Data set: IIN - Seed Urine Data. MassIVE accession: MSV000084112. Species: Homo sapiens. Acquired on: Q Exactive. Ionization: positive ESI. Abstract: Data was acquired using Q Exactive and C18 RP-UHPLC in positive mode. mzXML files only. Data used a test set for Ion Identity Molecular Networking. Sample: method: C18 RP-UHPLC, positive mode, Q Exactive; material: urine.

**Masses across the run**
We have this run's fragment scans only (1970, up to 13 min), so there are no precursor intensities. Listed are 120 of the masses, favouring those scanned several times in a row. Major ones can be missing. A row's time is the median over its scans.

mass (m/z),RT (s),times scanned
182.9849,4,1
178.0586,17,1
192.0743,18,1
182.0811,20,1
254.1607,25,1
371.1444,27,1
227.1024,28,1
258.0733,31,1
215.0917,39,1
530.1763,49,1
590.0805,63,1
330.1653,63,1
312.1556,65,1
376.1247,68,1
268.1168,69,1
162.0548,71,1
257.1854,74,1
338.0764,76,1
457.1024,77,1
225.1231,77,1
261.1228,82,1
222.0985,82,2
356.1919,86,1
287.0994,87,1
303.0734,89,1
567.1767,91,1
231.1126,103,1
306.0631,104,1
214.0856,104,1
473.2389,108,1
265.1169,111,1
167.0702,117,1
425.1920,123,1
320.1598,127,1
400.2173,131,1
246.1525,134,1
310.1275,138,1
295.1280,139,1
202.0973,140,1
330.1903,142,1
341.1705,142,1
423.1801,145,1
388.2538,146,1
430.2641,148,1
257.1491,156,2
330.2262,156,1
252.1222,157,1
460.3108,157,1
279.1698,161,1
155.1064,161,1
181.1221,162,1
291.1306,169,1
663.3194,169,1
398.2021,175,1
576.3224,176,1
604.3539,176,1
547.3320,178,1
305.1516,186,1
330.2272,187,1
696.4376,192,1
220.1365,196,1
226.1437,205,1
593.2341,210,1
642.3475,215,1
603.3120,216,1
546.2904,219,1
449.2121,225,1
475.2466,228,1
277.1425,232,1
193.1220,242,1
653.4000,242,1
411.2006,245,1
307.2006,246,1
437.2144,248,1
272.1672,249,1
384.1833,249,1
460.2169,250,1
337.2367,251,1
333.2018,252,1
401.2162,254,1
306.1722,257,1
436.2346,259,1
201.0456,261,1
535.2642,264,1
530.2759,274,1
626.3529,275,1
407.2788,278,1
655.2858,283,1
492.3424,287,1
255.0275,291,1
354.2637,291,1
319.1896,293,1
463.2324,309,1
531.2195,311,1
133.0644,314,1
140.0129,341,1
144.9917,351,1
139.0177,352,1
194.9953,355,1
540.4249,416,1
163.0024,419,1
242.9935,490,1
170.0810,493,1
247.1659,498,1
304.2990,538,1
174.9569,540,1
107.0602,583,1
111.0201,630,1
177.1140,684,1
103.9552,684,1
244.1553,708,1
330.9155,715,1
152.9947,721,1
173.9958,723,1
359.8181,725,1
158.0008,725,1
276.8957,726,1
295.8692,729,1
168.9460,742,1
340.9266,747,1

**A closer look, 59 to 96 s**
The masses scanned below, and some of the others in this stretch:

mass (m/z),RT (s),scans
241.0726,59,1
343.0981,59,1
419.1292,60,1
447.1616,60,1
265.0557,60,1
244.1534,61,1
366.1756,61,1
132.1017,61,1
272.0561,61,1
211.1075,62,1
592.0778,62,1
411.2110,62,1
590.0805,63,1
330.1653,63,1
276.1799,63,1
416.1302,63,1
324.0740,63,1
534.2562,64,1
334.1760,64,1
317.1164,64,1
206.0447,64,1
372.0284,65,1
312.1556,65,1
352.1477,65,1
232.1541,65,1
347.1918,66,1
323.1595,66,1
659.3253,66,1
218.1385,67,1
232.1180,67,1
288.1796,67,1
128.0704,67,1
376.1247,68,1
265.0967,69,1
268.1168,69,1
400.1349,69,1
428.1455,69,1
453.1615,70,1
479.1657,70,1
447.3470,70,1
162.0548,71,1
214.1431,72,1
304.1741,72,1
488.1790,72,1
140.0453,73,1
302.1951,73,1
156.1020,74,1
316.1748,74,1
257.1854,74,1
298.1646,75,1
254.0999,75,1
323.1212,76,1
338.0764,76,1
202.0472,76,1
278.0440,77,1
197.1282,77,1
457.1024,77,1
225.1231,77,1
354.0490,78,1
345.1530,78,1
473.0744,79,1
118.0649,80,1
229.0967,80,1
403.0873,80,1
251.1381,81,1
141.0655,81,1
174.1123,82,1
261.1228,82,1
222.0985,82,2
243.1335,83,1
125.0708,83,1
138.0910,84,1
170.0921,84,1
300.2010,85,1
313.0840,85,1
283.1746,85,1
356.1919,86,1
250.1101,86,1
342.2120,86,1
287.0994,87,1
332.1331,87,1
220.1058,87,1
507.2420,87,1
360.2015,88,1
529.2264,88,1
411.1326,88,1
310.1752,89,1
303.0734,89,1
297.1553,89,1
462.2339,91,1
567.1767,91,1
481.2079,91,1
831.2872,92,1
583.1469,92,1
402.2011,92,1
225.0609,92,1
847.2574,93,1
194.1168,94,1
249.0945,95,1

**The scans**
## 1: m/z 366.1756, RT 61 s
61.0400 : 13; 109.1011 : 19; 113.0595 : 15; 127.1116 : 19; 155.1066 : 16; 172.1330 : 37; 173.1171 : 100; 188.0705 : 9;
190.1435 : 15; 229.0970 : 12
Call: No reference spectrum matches. No formula scored well. Precursor loses C6H8O6 to 190.1435. By mass alone: 173.1171 C9H17O3+, 172.1330 C9H18NO2+, 155.1066 C9H15O2+, 127.1116 C8H15O+, 113.0595 C6H9O2+, 109.1011 C8H13+.

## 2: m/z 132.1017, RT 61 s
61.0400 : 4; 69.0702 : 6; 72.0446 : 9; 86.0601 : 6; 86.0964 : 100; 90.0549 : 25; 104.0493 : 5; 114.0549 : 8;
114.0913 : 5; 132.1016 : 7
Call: C6H14NO2+; most likely C6H13NO2 as [M+H]+. No structure assigned. (p = 0.93). Class: Carboxylic acids and derivatives.
Candidates for C6H13NO2 [M+H]+, with the chance of each: 2-(propylamino)propanoic acid, CCCNC(C)C(=O)O: 5%; Leucine, CC(C)CC(N)C(=O)O: 5%; other: 90%
Peaks: 69.0702 = C5H9+ (CH5NO2 lost); 72.0446 = C3H6NO+ (C3H8O lost); 86.0601 = C4H8NO+ (C2H6O lost); 86.0964 = C5H12N+ (CH2O2 lost); 90.0549 = C3H8NO2+ (C3H6 lost); 114.0913 = C6H12NO+ (H2O lost); 132.1016 = C6H14NO2+ (precursor)

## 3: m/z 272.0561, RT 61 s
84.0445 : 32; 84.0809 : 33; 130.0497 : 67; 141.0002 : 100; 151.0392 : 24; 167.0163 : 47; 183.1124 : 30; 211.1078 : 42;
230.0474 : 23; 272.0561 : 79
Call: C9H15NNaO5S+; most likely C9H15NO5S as [M+Na]+. No structure assigned. This scan alone may not settle the call. (p = 0.75).
Peaks: 84.0445 = C4H6NO+; 84.0809 = C5H10N+; 130.0497 = C5H8NO3+; 141.0002 = C6H5O2S+; 151.0392 = C8H7O3+; 167.0163 = C8H7O2S+; 230.0474 = C9H12NO4S+; 272.0561 = C9H15NNaO5S+ (precursor)

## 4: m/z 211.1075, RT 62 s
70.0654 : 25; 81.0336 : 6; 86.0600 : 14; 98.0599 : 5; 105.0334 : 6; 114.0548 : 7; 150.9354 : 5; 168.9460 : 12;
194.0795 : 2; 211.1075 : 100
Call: Tentatively Cyclic-Pro-hyp, O=C1C2CC(O)CN2C(=O)C2CCCN12 or a related isomer (C10H14N2O3, [M+H]+). (p = 0.58). Class: Carboxylic acids and derivatives.
Peaks: 70.0654 = C4H8N+; 81.0336 = C5H5O+; 86.0600 = C4H8NO+; 98.0599 = C5H8NO+; 105.0334 = C7H5O+; 114.0548 = C5H8NO2+ (C5H7NO lost); 211.1075 = C10H15N2O3+ (precursor)

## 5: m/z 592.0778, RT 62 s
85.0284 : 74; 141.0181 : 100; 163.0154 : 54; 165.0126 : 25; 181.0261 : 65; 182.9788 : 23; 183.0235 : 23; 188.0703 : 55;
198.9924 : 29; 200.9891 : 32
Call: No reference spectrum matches. No formula scored well. By mass alone: 141.0181 C6H5O4+, 85.0284 C4H5O2+.

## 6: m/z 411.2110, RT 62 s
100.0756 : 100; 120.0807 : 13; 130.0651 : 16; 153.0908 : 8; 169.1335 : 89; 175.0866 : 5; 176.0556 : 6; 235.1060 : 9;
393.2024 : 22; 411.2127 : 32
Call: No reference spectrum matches. Candidate ion formulas, none certain: C19H28N6NaO3+, score 0.64; C20H31N2O7+, score 0.35. If right, neutral C19H28N6O3, [M+Na]+. Under C19H28N6NaO3+: assigned product ions: 175.0866 C10H11N2O+, 169.1335 C9H17N2O+, 153.0908 C9H13O2+, 130.0651 C9H8N+, 120.0807 C8H10N+, 100.0756 C5H10NO+.

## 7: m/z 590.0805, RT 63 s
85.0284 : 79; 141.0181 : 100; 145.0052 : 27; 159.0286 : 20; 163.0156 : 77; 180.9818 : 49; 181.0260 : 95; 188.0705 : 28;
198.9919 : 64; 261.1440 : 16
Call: Composition C18H31Cl3NO14+; not identified further. (p = 0.99). Class: Organooxygen compounds.
Peaks: 85.0284 = C4H5O2+; 141.0181 = C6H5O4+; 145.0052 = C6H6ClO2+; 159.0286 = C6H7O5+; 163.0156 = C6H8ClO3+; 180.9818 = C6H7Cl2O2+; 181.0260 = C6H10ClO4+; 188.0705 = C11H10NO2+; 198.9919 = C6H9Cl2O3+

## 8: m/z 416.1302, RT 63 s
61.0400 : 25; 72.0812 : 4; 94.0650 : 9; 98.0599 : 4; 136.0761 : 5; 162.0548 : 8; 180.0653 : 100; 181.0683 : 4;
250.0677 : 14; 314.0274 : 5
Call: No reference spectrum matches. Candidate ion formulas, none certain: C16H22N3O10+, score 0.31; C17H26N3O5S2+, score 0.09. By mass alone: 94.0650 C6H8N+.

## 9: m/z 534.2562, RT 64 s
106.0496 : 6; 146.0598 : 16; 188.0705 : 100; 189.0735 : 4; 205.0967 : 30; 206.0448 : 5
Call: Composition C25H36N5O8+; not identified further. (p = 0.90).
Peaks: 106.0496 = C3H8NO3+; 146.0598 = C9H8NO+; 188.0705 = C11H10NO2+; 205.0967 = C11H13N2O2+; 206.0448 = C10H8NO4+

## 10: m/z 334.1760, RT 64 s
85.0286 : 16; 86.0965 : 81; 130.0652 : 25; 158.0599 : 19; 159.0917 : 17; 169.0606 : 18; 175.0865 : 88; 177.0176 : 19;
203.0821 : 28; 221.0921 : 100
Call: C17H24N3O4+; most likely C17H23N3O4 as [M+H]+. No structure assigned. (p = 0.92).
Candidates for C17H23N3O4 [M+H]+, with the chance of each: CC(C)CC(N)C(=O)NC(CC1C(=O)Nc2ccccc21)C(=O)O (in silico): 11%; other: 89%
Peaks: 85.0286 = C4H5O2+; 86.0965 = C5H12N+; 130.0652 = C9H8N+; 158.0599 = C10H8NO+; 159.0917 = C10H11N2+; 169.0606 = C7H9N2O3+; 175.0865 = C10H11N2O+; 177.0176 = C9H5O4+; 203.0821 = C11H11N2O2+; 221.0921 = C11H13N2O3+

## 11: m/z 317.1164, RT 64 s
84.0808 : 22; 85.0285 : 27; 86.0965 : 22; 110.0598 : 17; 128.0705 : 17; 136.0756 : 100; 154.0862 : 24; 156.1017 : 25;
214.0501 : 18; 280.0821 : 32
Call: Tentative composition C13H21N2O5S+. (p = 0.69).
Peaks: 84.0808 = C5H10N+; 85.0285 = C4H5O2+; 86.0965 = C5H12N+; 110.0598 = C6H8NO+; 128.0705 = C6H10NO2+; 136.0756 = C8H10NO+; 154.0862 = C8H12NO2+; 156.1017 = C8H14NO2+

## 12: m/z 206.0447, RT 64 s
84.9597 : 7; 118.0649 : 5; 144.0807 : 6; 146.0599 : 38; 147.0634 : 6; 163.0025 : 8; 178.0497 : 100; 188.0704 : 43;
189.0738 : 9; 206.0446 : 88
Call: [M+H]+ of C10H7NO4, probably xanthurenic acid, O=C(O)c1cc(O)c2cccc(O)c2n1. (p = 0.75). Class: Quinolines and derivatives.
Candidates for C10H7NO4 [M+H]+, with the chance of each: xanthurenic acid, O=C(O)c1cc(O)c2cccc(O)c2n1: 75%; other: 25%
Peaks: 118.0649 = C8H8N+ (C2O4 lost); 178.0497 = C9H8NO3+ (CO lost); 206.0446 = C10H8NO4+ (precursor)

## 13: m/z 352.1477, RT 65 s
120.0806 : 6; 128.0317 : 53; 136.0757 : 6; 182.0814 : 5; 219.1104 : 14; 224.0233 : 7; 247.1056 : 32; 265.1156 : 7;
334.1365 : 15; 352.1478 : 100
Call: C14H23N3NaO6+; most likely C14H23N3O6 as [M+Na]+. No structure assigned. (p = 0.93).
Peaks: 120.0806 = C8H10N+; 128.0317 = C3H7NNaO3+; 136.0757 = C8H10NO+; 182.0814 = C9H12NO3+; 219.1104 = C10H16N2NaO2+; 247.1056 = C11H16N2NaO3+; 265.1156 = C11H18N2NaO4+ (C3H5NO2 lost); 334.1365 = C14H21N3NaO5+ (H2O lost); 352.1478 = C14H23N3NaO6+ (precursor)

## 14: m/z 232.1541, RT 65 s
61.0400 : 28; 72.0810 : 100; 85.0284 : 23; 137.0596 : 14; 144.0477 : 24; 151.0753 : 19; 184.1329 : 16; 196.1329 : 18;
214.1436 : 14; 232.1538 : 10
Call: Composition C11H22NO4+; not identified further. (p = 0.90).
Peaks: 72.0810 = C4H10N+; 85.0284 = C4H5O2+; 137.0596 = C8H9O2+; 151.0753 = C9H11O2+; 184.1329 = C10H18NO2+ (CH4O2 lost); 196.1329 = C11H18NO2+ (2 H2O lost); 214.1436 = C11H20NO3+ (H2O lost); 232.1538 = C11H22NO4+ (precursor)

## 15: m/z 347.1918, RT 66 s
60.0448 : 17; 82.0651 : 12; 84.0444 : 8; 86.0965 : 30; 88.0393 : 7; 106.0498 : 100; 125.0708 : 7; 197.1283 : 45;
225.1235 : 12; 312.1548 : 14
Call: Appears at about the same time as scan 13, and the two masses fit one molecule, C14H23N3O6, as [M+Na]+ there and [M+NH4]+ here. That would make the ion C14H27N4O6+.
Candidates, with the chance of each: Gln-Ile-Ser, CCC(C)C(NC(=O)C(N)CCC(N)=O)C(=O)NC(CO)C(=O)O as [M+H]+: 5%; Gln-Leu-Ser, CC(C)CC(NC(=O)C(N)CCC(N)=O)C(=O)NC(CO)C(=O)O as [M+H]+: 5%; CC(C)CC(NC(=O)C1CCC(=O)N1)C(=O)NC(CO)C(=O)O as [M+NH4]+ (in silico): 4%; other: 86%
Peaks: 60.0448 = C2H6NO+; 82.0651 = C5H8N+; 84.0444 = C4H6NO+; 86.0965 = C5H12N+; 88.0393 = C3H6NO2+; 106.0498 = C3H8NO3+; 125.0708 = C6H9N2O+; 197.1283 = C10H17N2O2+; 225.1235 = C11H17N2O3+; 312.1548 = C14H22N3O5+ (H2O + NH3 lost)

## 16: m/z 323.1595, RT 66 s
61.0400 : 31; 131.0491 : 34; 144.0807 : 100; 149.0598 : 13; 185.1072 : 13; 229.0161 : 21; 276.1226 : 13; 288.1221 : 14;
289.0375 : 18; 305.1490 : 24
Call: C16H23N2O5+; most likely C16H22N2O5 as [M+H]+. No structure assigned. (p = 0.90).
Candidates for C16H22N2O5 [M+H]+, with the chance of each: OCC1OC(O)C(NCCc2c[nH]c3ccccc23)C(O)C1O (in silico): 7%; NCCc1cn(C2OC(CO)C(O)C(O)C2O)c2ccccc12: 6%; OCC1OC(NCCc2c[nH]c3ccccc23)C(O)C(O)C1O (in silico): 3%; other: 84%
Peaks: 131.0491 = C9H7O+; 144.0807 = C10H10N+; 149.0598 = C9H9O2+; 185.1072 = C12H13N2+; 276.1226 = C15H18NO4+ (CH5NO lost); 288.1221 = C16H18NO4+ (H2O + NH3 lost); 305.1490 = C16H21N2O4+ (H2O lost)

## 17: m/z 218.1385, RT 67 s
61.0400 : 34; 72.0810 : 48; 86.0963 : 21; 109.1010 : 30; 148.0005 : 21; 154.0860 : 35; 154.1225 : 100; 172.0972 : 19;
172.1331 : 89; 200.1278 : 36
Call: Composition C10H20NO4+; not identified further. (p = 1.00). Class: Carboxylic acids and derivatives.
Peaks: 72.0810 = C4H10N+; 86.0963 = C5H12N+; 109.1010 = C8H13+; 154.0860 = C8H12NO2+; 154.1225 = C9H16NO+ (CH2O2 + H2O lost); 172.0972 = C8H14NO3+ (C2H6O lost); 172.1331 = C9H18NO2+ (CH2O2 lost); 200.1278 = C10H18NO3+ (H2O lost)

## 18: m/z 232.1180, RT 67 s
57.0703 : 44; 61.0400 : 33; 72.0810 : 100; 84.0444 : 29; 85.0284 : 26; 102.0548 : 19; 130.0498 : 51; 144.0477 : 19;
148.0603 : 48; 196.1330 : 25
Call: C10H18NO5+; most likely C10H17NO5 as [M+H]+. No structure assigned. (p = 0.97).
Candidates for C10H17NO5 [M+H]+, with the chance of each: CC(C)CC(=O)NC(CCC(=O)O)C(=O)O: 18%; 2-(2-methylbutanoylamino)pentanedioic acid, CCC(C)C(=O)NC(CCC(=O)O)C(=O)O: 10%; other: 72%
Peaks: 57.0703 = C4H9+; 72.0810 = C4H10N+; 84.0444 = C4H6NO+; 85.0284 = C4H5O2+; 102.0548 = C4H8NO2+; 130.0498 = C5H8NO3+; 148.0603 = C5H10NO4+ (C5H8O lost)

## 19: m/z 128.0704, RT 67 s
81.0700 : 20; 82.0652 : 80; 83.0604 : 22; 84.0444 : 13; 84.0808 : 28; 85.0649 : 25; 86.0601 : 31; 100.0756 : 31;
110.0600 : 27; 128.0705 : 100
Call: Composition C6H10NO2+; not identified further. (p = 1.00).
Peaks: 82.0652 = C5H8N+ (CH2O2 lost); 84.0444 = C4H6NO+ (C2H4O lost); 84.0808 = C5H10N+ (CO2 lost); 85.0649 = C5H9O+ (HNCO lost); 86.0601 = C4H8NO+ (C2H2O lost); 100.0756 = C5H10NO+ (CO lost); 110.0600 = C6H8NO+ (H2O lost); 128.0705 = C6H10NO2+ (precursor)

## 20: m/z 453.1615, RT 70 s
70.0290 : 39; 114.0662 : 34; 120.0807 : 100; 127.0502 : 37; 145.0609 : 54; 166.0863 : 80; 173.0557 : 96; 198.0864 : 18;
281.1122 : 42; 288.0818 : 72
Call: C19H25N4O9+; most likely C19H24N4O9 as [M+H]+. No structure assigned. (p = 0.99).
Candidates for C19H24N4O9 [M+H]+, with the chance of each: NCC(=O)NC(CC(=O)O)C(=O)NC(CC(=O)O)C(=O)NC(Cc1ccccc1)C(=O)O (in silico): 7%; NC(CC(=O)O)C(=O)NCC(=O)NC(CC(=O)O)C(=O)NC(Cc1ccccc1)C(=O)O (in silico): 4%; other: 89%
Peaks: 70.0290 = C3H4NO+; 114.0662 = C4H8N3O+; 120.0807 = C8H10N+; 127.0502 = C5H7N2O2+; 145.0609 = C5H9N2O3+; 166.0863 = C9H12NO2+; 173.0557 = C6H9N2O4+; 198.0864 = C8H12N3O3+; 281.1122 = C13H17N2O5+; 288.0818 = C10H14N3O7+

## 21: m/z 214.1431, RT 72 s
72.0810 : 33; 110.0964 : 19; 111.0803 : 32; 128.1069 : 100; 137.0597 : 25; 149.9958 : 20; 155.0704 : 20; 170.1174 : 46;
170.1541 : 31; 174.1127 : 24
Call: Composition C11H20NO3+; not identified further. (p = 0.99).
Peaks: 72.0810 = C4H10N+; 110.0964 = C7H12N+; 111.0803 = C7H11O+; 128.1069 = C7H14NO+ (C4H6O2 lost); 137.0597 = C8H9O2+; 155.0704 = C8H11O3+ (C3H9N lost); 170.1174 = C9H16NO2+ (C2H4O lost); 170.1541 = C10H20NO+ (CO2 lost); 174.1127 = C8H16NO3+ (C3H4 lost)

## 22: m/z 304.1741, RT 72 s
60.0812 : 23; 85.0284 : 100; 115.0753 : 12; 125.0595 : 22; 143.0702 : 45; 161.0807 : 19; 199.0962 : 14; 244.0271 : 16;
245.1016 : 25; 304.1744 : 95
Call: Lipid: CAR 7:1;O2 (C14H25NO6, [M+H]+). Only the carbons, unsaturation and extra oxygens of the chain are known.
Peaks: 60.0812 = C3H10N+; 85.0284 = C4H5O2+; 115.0753 = C6H11O2+; 125.0595 = C7H9O2+; 143.0702 = C7H11O3+; 161.0807 = C7H13O4+; 199.0962 = C10H15O4+; 245.1016 = C11H17O6+ (C3H9N lost); 304.1744 = C14H26NO6+ (precursor)

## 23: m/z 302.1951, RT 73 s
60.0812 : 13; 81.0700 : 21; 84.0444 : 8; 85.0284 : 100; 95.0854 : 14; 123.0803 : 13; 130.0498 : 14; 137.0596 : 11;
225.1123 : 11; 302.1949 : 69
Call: [M+H]+ of CAR 8:1;O, C15H27NO5 (rule-based lipid annotation).
Peaks: 60.0812 = C3H10N+; 81.0700 = C6H9+; 84.0444 = C4H6NO+; 85.0284 = C4H5O2+; 95.0854 = C7H11+; 123.0803 = C8H11O+; 130.0498 = C5H8NO3+; 137.0596 = C8H9O2+; 225.1123 = C12H17O4+; 302.1949 = C15H28NO5+ (precursor)

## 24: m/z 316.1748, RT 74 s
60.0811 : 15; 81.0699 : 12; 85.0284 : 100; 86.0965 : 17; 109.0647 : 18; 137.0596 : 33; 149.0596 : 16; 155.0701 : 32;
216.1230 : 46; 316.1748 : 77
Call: CAR 8:2;O2, C15H25NO6, [M+H]+; acylcarnitine by its class-specific fragments.
Peaks: 60.0811 = C3H10N+; 81.0699 = C6H9+; 85.0284 = C4H5O2+; 86.0965 = C5H12N+; 109.0647 = C7H9O+; 137.0596 = C8H9O2+; 149.0596 = C9H9O2+; 155.0701 = C8H11O3+; 216.1230 = C10H18NO4+; 316.1748 = C15H26NO6+ (precursor)

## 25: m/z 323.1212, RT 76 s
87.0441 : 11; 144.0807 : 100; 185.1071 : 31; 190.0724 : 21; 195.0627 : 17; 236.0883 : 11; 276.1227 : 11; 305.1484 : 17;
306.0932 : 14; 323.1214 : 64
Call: C13H20N2NaO6+; most likely C13H20N2O6 as [M+Na]+. No structure assigned. (p = 0.96).
Peaks: 87.0441 = C4H7O2+; 144.0807 = C10H10N+; 185.1071 = C12H13N2+; 195.0627 = C8H12NaO4+; 236.0883 = C10H15NNaO4+ (C3H5NO2 lost); 323.1214 = C13H20N2NaO6+ (precursor)

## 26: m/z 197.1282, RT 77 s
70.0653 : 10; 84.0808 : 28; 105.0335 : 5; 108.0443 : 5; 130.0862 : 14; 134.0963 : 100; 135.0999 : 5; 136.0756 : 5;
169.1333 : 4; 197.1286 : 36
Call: Composition C10H17N2O2+; not identified further. (p = 1.00). Class: Carboxylic acids and derivatives.
Peaks: 70.0653 = C4H8N+; 84.0808 = C5H10N+; 105.0335 = C7H5O+; 108.0443 = C6H6NO+ (C4H11NO lost); 130.0862 = C6H12NO2+ (C4H5N lost); 134.0963 = C9H12N+ (CH5NO2 lost); 136.0756 = C8H10NO+ (C2H7NO lost); 169.1333 = C9H17N2O+ (CO lost); 197.1286 = C10H17N2O2+ (precursor)

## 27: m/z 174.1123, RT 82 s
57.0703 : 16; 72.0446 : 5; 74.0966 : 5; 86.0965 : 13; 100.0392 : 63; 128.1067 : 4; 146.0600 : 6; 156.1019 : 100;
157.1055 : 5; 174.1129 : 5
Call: C8H16NO3+; most likely C8H15NO3 as [M+H]+. No structure assigned. (p = 0.99).
Candidates for C8H15NO3 [M+H]+, with the chance of each: 4-(butylamino)-4-oxobutanoic acid, CCCCNC(=O)CCC(=O)O: 10%; other: 90%
Peaks: 57.0703 = C4H9+; 72.0446 = C3H6NO+; 74.0966 = C4H12N+; 86.0965 = C5H12N+ (C3H4O3 lost); 100.0392 = C4H6NO2+ (C4H10O lost); 156.1019 = C8H14NO2+ (H2O lost); 174.1129 = C8H16NO3+ (precursor)

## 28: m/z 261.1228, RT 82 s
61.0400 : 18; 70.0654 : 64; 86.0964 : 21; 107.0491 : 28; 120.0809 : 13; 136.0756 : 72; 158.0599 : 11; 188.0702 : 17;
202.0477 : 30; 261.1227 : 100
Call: cyclo(tyrosyl-prolyl), O=C1NC(Cc2ccc(O)cc2)C(=O)N2CCCC12 or a close isomer (C14H16N2O3, [M+H]+). (p = 1.00). Class: Carboxylic acids and derivatives.
Peaks: 70.0654 = C4H8N+; 86.0964 = C5H12N+; 107.0491 = C7H7O+; 120.0809 = C8H10N+; 136.0756 = C8H10NO+; 158.0599 = C10H8NO+; 188.0702 = C11H10NO2+ (C3H7NO lost); 261.1227 = C14H17N2O3+ (precursor)

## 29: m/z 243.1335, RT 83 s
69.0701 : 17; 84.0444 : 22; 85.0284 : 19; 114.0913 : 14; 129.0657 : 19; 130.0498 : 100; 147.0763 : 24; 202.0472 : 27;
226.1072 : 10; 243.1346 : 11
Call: C11H19N2O4+; most likely C11H18N2O4 as [M+H]+. No structure assigned. (p = 0.72). Class: Carboxylic acids and derivatives.
Peaks: 69.0701 = C5H9+; 84.0444 = C4H6NO+; 85.0284 = C4H5O2+; 114.0913 = C6H12NO+; 129.0657 = C5H9N2O2+; 130.0498 = C5H8NO3+; 147.0763 = C5H11N2O3+ (C6H8O lost); 226.1072 = C11H16NO4+ (NH3 lost); 243.1346 = C11H19N2O4+ (precursor)

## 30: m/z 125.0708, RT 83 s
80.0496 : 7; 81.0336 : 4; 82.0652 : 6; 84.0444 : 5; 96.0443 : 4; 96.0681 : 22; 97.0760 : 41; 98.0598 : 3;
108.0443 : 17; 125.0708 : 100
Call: Composition C6H9N2O+; not identified further. (p = 1.00).
Peaks: 80.0496 = C5H6N+ (CH3NO lost); 81.0336 = C5H5O+ (CH4N2 lost); 82.0652 = C5H8N+ (HNCO lost); 84.0444 = C4H6NO+ (C2H3N lost); 96.0443 = C5H6NO+ (CH3N lost); 97.0760 = C5H9N2+ (CO lost); 98.0598 = C5H8NO+ (HCN lost); 108.0443 = C6H6NO+ (NH3 lost); 125.0708 = C6H9N2O+ (precursor)

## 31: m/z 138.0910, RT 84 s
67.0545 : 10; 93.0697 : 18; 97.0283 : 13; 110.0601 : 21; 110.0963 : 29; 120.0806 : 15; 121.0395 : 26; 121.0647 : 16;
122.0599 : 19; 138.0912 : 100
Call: Composition C8H12NO+; not identified further. (p = 0.98).
Peaks: 67.0545 = C5H7+ (C3H5NO lost); 93.0697 = C7H9+ (CH3NO lost); 110.0601 = C6H8NO+ (C2H4 lost); 110.0963 = C7H12N+ (CO lost); 120.0806 = C8H10N+ (H2O lost); 121.0647 = C8H9O+ (NH3 lost); 122.0599 = C7H8NO+ (CH4 lost); 138.0912 = C8H12NO+ (precursor)

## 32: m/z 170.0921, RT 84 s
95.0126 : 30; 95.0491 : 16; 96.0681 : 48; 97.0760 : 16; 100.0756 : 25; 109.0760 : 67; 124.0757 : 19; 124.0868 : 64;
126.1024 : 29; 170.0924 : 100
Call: C7H12N3O2+; most likely C7H11N3O2 as [M+H]+. No structure assigned. (p = 0.96).
Candidates for C7H11N3O2 [M+H]+, with the chance of each: 3-methylhistidine, Cn1cncc1CC(N)C(=O)O: 43%; 1-Methyl-L-histidine, Cn1cnc(CC(N)C(=O)O)c1: 11%; other: 46%
Peaks: 95.0126 = C5H3O2+ (C2H9N3 lost); 95.0491 = C6H7O+ (CH5N3O lost); 97.0760 = C5H9N2+ (C2H3NO2 lost); 100.0756 = C5H10NO+ (C2H2N2O lost); 109.0760 = C6H9N2+ (CH3NO2 lost); 124.0868 = C6H10N3+ (CH2O2 lost); 126.1024 = C6H12N3+ (CO2 lost); 170.0924 = C7H12N3O2+ (precursor)

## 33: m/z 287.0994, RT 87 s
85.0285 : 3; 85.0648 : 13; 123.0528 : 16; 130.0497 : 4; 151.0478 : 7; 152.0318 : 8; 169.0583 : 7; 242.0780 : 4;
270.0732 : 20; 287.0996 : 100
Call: [M+Na]+ of C13H16N2O4: Phenylacetylglutamine, NC(=O)CCC(NC(=O)Cc1ccccc1)C(=O)O. (p = 0.92). Class: Carboxylic acids and derivatives.
Candidates for C13H16N2O4 [M+Na]+, with the chance of each: Phenylacetylglutamine, NC(=O)CCC(NC(=O)Cc1ccccc1)C(=O)O: 92%; other: 8%
Peaks: 85.0285 = C4H5O2+; 85.0648 = C5H9O+; 123.0528 = C4H8N2NaO+; 130.0497 = C5H8NO3+ from *C(CCC(N)=O)C(=O)O; 151.0478 = C5H8N2NaO2+; 152.0318 = C5H7NNaO3+; 169.0583 = C5H10N2NaO3+; 242.0780 = C12H13NNaO3+ (CH3NO lost); 270.0732 = C13H13NNaO4+ (NH3 lost); 287.0996 = C13H16N2NaO4+ (precursor)

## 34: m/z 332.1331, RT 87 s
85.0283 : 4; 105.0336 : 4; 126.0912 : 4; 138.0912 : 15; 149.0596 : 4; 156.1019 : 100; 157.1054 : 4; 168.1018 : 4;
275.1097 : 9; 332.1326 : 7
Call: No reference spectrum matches. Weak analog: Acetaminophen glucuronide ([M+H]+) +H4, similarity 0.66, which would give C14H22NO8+. Candidate ion formulas, none certain: C14H22NO8+, score 0.75. Under C14H22NO8+: fragment formulas: 156.1019 C8H14NO2+, 149.0596 C9H9O2+, 105.0336 C7H5O+. Precursor loses C6H8O6 to 156.1019.

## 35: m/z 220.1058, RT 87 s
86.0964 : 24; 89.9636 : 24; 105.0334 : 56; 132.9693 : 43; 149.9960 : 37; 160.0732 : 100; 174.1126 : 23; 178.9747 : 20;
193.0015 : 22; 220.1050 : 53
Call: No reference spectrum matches. No formula scored well. By mass alone: 174.1126 C8H16NO3+, 86.0964 C5H12N+. Often a marker: 86.0964 (leucine or isoleucine immonium); isomers are possible.

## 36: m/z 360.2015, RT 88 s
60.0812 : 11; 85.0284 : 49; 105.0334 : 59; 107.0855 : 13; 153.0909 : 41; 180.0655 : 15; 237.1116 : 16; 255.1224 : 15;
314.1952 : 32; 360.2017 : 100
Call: C17H30NO7+; most likely C17H29NO7 as [M+H]+. No structure assigned. (p = 0.79). Class: Fatty Acyls.
Peaks: 60.0812 = C3H10N+; 85.0284 = C4H5O2+; 105.0334 = C7H5O+; 107.0855 = C8H11+; 153.0909 = C9H13O2+; 180.0655 = C9H10NO3+; 255.1224 = C13H19O5+; 314.1952 = C16H28NO5+ (CH2O2 lost); 360.2017 = C17H30NO7+ (precursor)

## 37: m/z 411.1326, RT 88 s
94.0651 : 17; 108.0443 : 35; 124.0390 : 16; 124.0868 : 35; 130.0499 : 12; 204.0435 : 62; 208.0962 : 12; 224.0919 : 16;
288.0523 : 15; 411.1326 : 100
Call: C17H23N4O6S+; most likely C17H22N4O6S as [M+H]+. No structure assigned. (p = 0.94). Class: Benzene and substituted derivatives.
Candidates for C17H22N4O6S [M+H]+, with the chance of each: Cc1cc(C)nc(NS(=O)(=O)c2ccc(NC3OCC(O)C(O)C3O)cc2)n1 (in silico): 22%; other: 78%
Peaks: 94.0651 = C6H8N+; 108.0443 = C6H6NO+; 124.0390 = C6H6NO2+; 124.0868 = C6H10N3+; 130.0499 = C5H8NO3+; 208.0962 = C11H14NO3+; 224.0919 = C11H14NO4+; 411.1326 = C17H23N4O6S+ (precursor)

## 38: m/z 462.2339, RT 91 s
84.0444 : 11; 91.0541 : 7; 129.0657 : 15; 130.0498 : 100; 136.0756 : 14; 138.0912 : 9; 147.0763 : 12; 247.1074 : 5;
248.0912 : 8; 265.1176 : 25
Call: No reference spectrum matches. Candidate ion formulas, none certain: C22H32N5O6+, score 0.54. If right, neutral C22H31N5O6, [M+H]+. Under C22H32N5O6+: assigned ions: 265.1176 C13H17N2O4+, 248.0912 C13H14NO4+, 247.1074 C13H15N2O3+, 147.0763 C5H11N2O3+, 138.0912 C8H12NO+, 136.0756 C8H10NO+, 130.0498 C5H8NO3+, 129.0657 C5H9N2O2+, 91.0541 C7H7+, 84.0444 C4H6NO+.

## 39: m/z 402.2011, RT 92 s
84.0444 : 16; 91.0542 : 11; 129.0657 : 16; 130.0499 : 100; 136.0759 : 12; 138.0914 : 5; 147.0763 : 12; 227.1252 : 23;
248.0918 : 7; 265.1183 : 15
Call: Tentative composition C21H28N3O5+. (p = 0.61). Class: Carboxylic acids and derivatives.
Candidates for C21H24N2O5 [M+NH4]+, with the chance of each: CC(C)(OC(=O)NC(CCC(N)=O)C(=O)O)c1ccc(-c2ccccc2)cc1: 13%; other: 87%
Peaks: 84.0444 = C4H6NO+; 91.0542 = C7H7+; 129.0657 = C5H9N2O2+; 130.0499 = C5H8NO3+; 136.0759 = C8H10NO+; 138.0914 = C8H12NO+; 147.0763 = C5H11N2O3+; 248.0918 = C13H14NO4+; 265.1183 = C13H17N2O4+

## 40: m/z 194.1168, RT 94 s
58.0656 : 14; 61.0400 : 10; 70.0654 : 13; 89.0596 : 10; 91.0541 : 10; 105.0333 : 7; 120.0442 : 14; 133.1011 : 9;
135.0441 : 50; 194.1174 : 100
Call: Composition C11H16NO2+; not identified further. (p = 1.00).
Candidates for C11H15NO2 [M+H]+, with the chance of each: Butyl 4-aminobenzoate, CCCCOC(=O)c1ccc(N)cc1: 14%; other: 86%
Peaks: 58.0656 = C3H8N+; 70.0654 = C4H8N+; 91.0541 = C7H7+; 105.0333 = C7H5O+ (C4H11NO lost); 120.0442 = C7H6NO+ (C4H10O lost); 133.1011 = C10H13+ (CH3NO2 lost); 135.0441 = C8H7O2+ (C3H9N lost); 194.1174 = C11H16NO2+ (precursor)

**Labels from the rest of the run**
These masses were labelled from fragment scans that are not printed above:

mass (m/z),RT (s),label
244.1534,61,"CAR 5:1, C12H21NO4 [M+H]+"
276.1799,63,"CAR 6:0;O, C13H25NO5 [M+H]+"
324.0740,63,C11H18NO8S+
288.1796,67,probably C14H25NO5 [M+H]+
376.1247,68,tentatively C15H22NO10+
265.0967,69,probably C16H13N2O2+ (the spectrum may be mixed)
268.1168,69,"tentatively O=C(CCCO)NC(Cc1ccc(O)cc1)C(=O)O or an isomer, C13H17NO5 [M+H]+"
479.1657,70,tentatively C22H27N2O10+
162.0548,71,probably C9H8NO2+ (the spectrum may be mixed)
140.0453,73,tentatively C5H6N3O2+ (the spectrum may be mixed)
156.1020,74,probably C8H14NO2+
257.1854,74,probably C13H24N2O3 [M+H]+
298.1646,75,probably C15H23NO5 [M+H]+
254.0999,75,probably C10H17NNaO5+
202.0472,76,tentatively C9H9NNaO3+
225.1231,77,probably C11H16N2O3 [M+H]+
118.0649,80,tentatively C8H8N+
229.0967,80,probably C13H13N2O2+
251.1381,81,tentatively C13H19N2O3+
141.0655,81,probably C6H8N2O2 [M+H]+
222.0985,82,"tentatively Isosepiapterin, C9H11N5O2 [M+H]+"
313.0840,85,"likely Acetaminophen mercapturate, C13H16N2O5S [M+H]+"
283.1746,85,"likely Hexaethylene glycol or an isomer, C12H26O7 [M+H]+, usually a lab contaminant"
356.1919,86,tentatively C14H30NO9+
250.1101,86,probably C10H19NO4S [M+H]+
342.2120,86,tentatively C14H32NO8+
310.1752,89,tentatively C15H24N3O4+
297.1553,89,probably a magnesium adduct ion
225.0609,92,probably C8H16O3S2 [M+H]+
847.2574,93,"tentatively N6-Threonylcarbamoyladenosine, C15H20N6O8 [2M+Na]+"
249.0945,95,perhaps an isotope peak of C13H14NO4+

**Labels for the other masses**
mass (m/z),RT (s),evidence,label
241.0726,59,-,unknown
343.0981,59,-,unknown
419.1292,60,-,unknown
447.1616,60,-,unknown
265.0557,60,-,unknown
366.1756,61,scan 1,unknown
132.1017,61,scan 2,probably C6H13NO2 [M+H]+
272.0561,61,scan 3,probably C9H15NO5S [M+Na]+
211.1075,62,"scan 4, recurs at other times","tentatively Cyclic-Pro-hyp or an isomer, C10H14N2O3 [M+H]+ (perhaps background, or a peak's tail)"
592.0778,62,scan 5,unknown
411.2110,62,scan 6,unknown
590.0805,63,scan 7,C18H31Cl3NO14+
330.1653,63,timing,probably [M+H]+ of the molecule that gives 347.1918 (C14H23N3O6)
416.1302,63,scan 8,unknown
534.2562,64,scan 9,C25H36N5O8+
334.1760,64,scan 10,probably C17H23N3O4 [M+H]+
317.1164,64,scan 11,tentatively C13H21N2O5S+
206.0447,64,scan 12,"likely xanthurenic acid, C10H7NO4 [M+H]+"
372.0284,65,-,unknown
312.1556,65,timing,probably [M+H-H2O]+ of the molecule that gives 347.1918 (C14H23N3O6)
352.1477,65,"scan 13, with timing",probably [M+Na]+ of the molecule that gives 347.1918 (C14H23N3O6)
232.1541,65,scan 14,C11H22NO4+
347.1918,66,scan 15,probably C14H23N3O6 [M+NH4]+
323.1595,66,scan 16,probably C16H22N2O5 [M+H]+
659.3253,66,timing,probably [2M+H]+ of the molecule that gives 347.1918 (C14H23N3O6)
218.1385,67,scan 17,C10H20NO4+
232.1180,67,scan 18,probably C10H17NO5 [M+H]+
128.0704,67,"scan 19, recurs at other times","C6H10NO2+ (perhaps background, or a peak's tail)"
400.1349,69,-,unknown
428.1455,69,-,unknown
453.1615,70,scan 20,probably C19H24N4O9 [M+H]+
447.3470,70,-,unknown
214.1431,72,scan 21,C11H20NO3+
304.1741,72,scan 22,"CAR 7:1;O2, C14H25NO6 [M+H]+"
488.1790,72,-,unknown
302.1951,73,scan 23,"CAR 8:1;O, C15H27NO5 [M+H]+"
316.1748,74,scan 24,"CAR 8:2;O2, C15H25NO6 [M+H]+"
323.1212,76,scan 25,probably C13H20N2O6 [M+Na]+
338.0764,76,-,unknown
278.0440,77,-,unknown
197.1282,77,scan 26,C10H17N2O2+
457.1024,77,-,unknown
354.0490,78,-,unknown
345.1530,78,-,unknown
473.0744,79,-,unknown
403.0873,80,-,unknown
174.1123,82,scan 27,probably C8H15NO3 [M+H]+
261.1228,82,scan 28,"cyclo(tyrosyl-prolyl) or an isomer, C14H16N2O3 [M+H]+"
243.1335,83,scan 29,probably C11H18N2O4 [M+H]+
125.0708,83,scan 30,C6H9N2O+
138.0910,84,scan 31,C8H12NO+
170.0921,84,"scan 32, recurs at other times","probably C7H11N3O2 [M+H]+ (perhaps background, or a peak's tail)"
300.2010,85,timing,"probably [M+NH4]+ of the molecule that gives 283.1746 (likely Hexaethylene glycol or an isomer), usually a lab contaminant"
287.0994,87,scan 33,"Phenylacetylglutamine, C13H16N2O4 [M+Na]+"
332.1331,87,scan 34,unknown
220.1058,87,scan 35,unknown
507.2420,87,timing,probably [2M+Na]+ of the molecule that gives 243.1335 (C11H18N2O4)
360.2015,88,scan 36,probably C17H29NO7 [M+H]+
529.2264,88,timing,probably [2M+H]+ of the molecule that gives 287.0994 (Phenylacetylglutamine)
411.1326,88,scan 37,probably C17H22N4O6S [M+H]+
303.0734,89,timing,probably [M+K]+ of the molecule that gives 287.0994 (Phenylacetylglutamine)
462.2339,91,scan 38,unknown
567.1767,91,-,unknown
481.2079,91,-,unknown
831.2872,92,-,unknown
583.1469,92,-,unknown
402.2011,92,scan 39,tentatively C21H28N3O5+
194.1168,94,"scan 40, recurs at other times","C11H16NO2+ (perhaps background, or a peak's tail)"

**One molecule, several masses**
- At 66 s, 5 masses probably come from one molecule, C14H23N3O6: 347.1918 [M+NH4]+, 330.1653 [M+H]+, 352.1477 [M+Na]+, 312.1556 [M+H-H2O]+ and 659.3253 [2M+H]+.
- At 83 s, 2 masses probably come from one molecule, C11H18N2O4: 243.1335 [M+H]+ and 507.2420 [2M+Na]+.
- At 85 s, 2 masses probably come from one molecule, likely Hexaethylene glycol or an isomer (C12H26O7), usually a lab contaminant: 283.1746 [M+H]+ and 300.2010 [M+NH4]+.
- At 87 s, 3 masses probably come from one molecule, Phenylacetylglutamine (C13H16N2O4): 287.0994 [M+Na]+, 303.0734 [M+K]+ and 529.2264 [2M+H]+.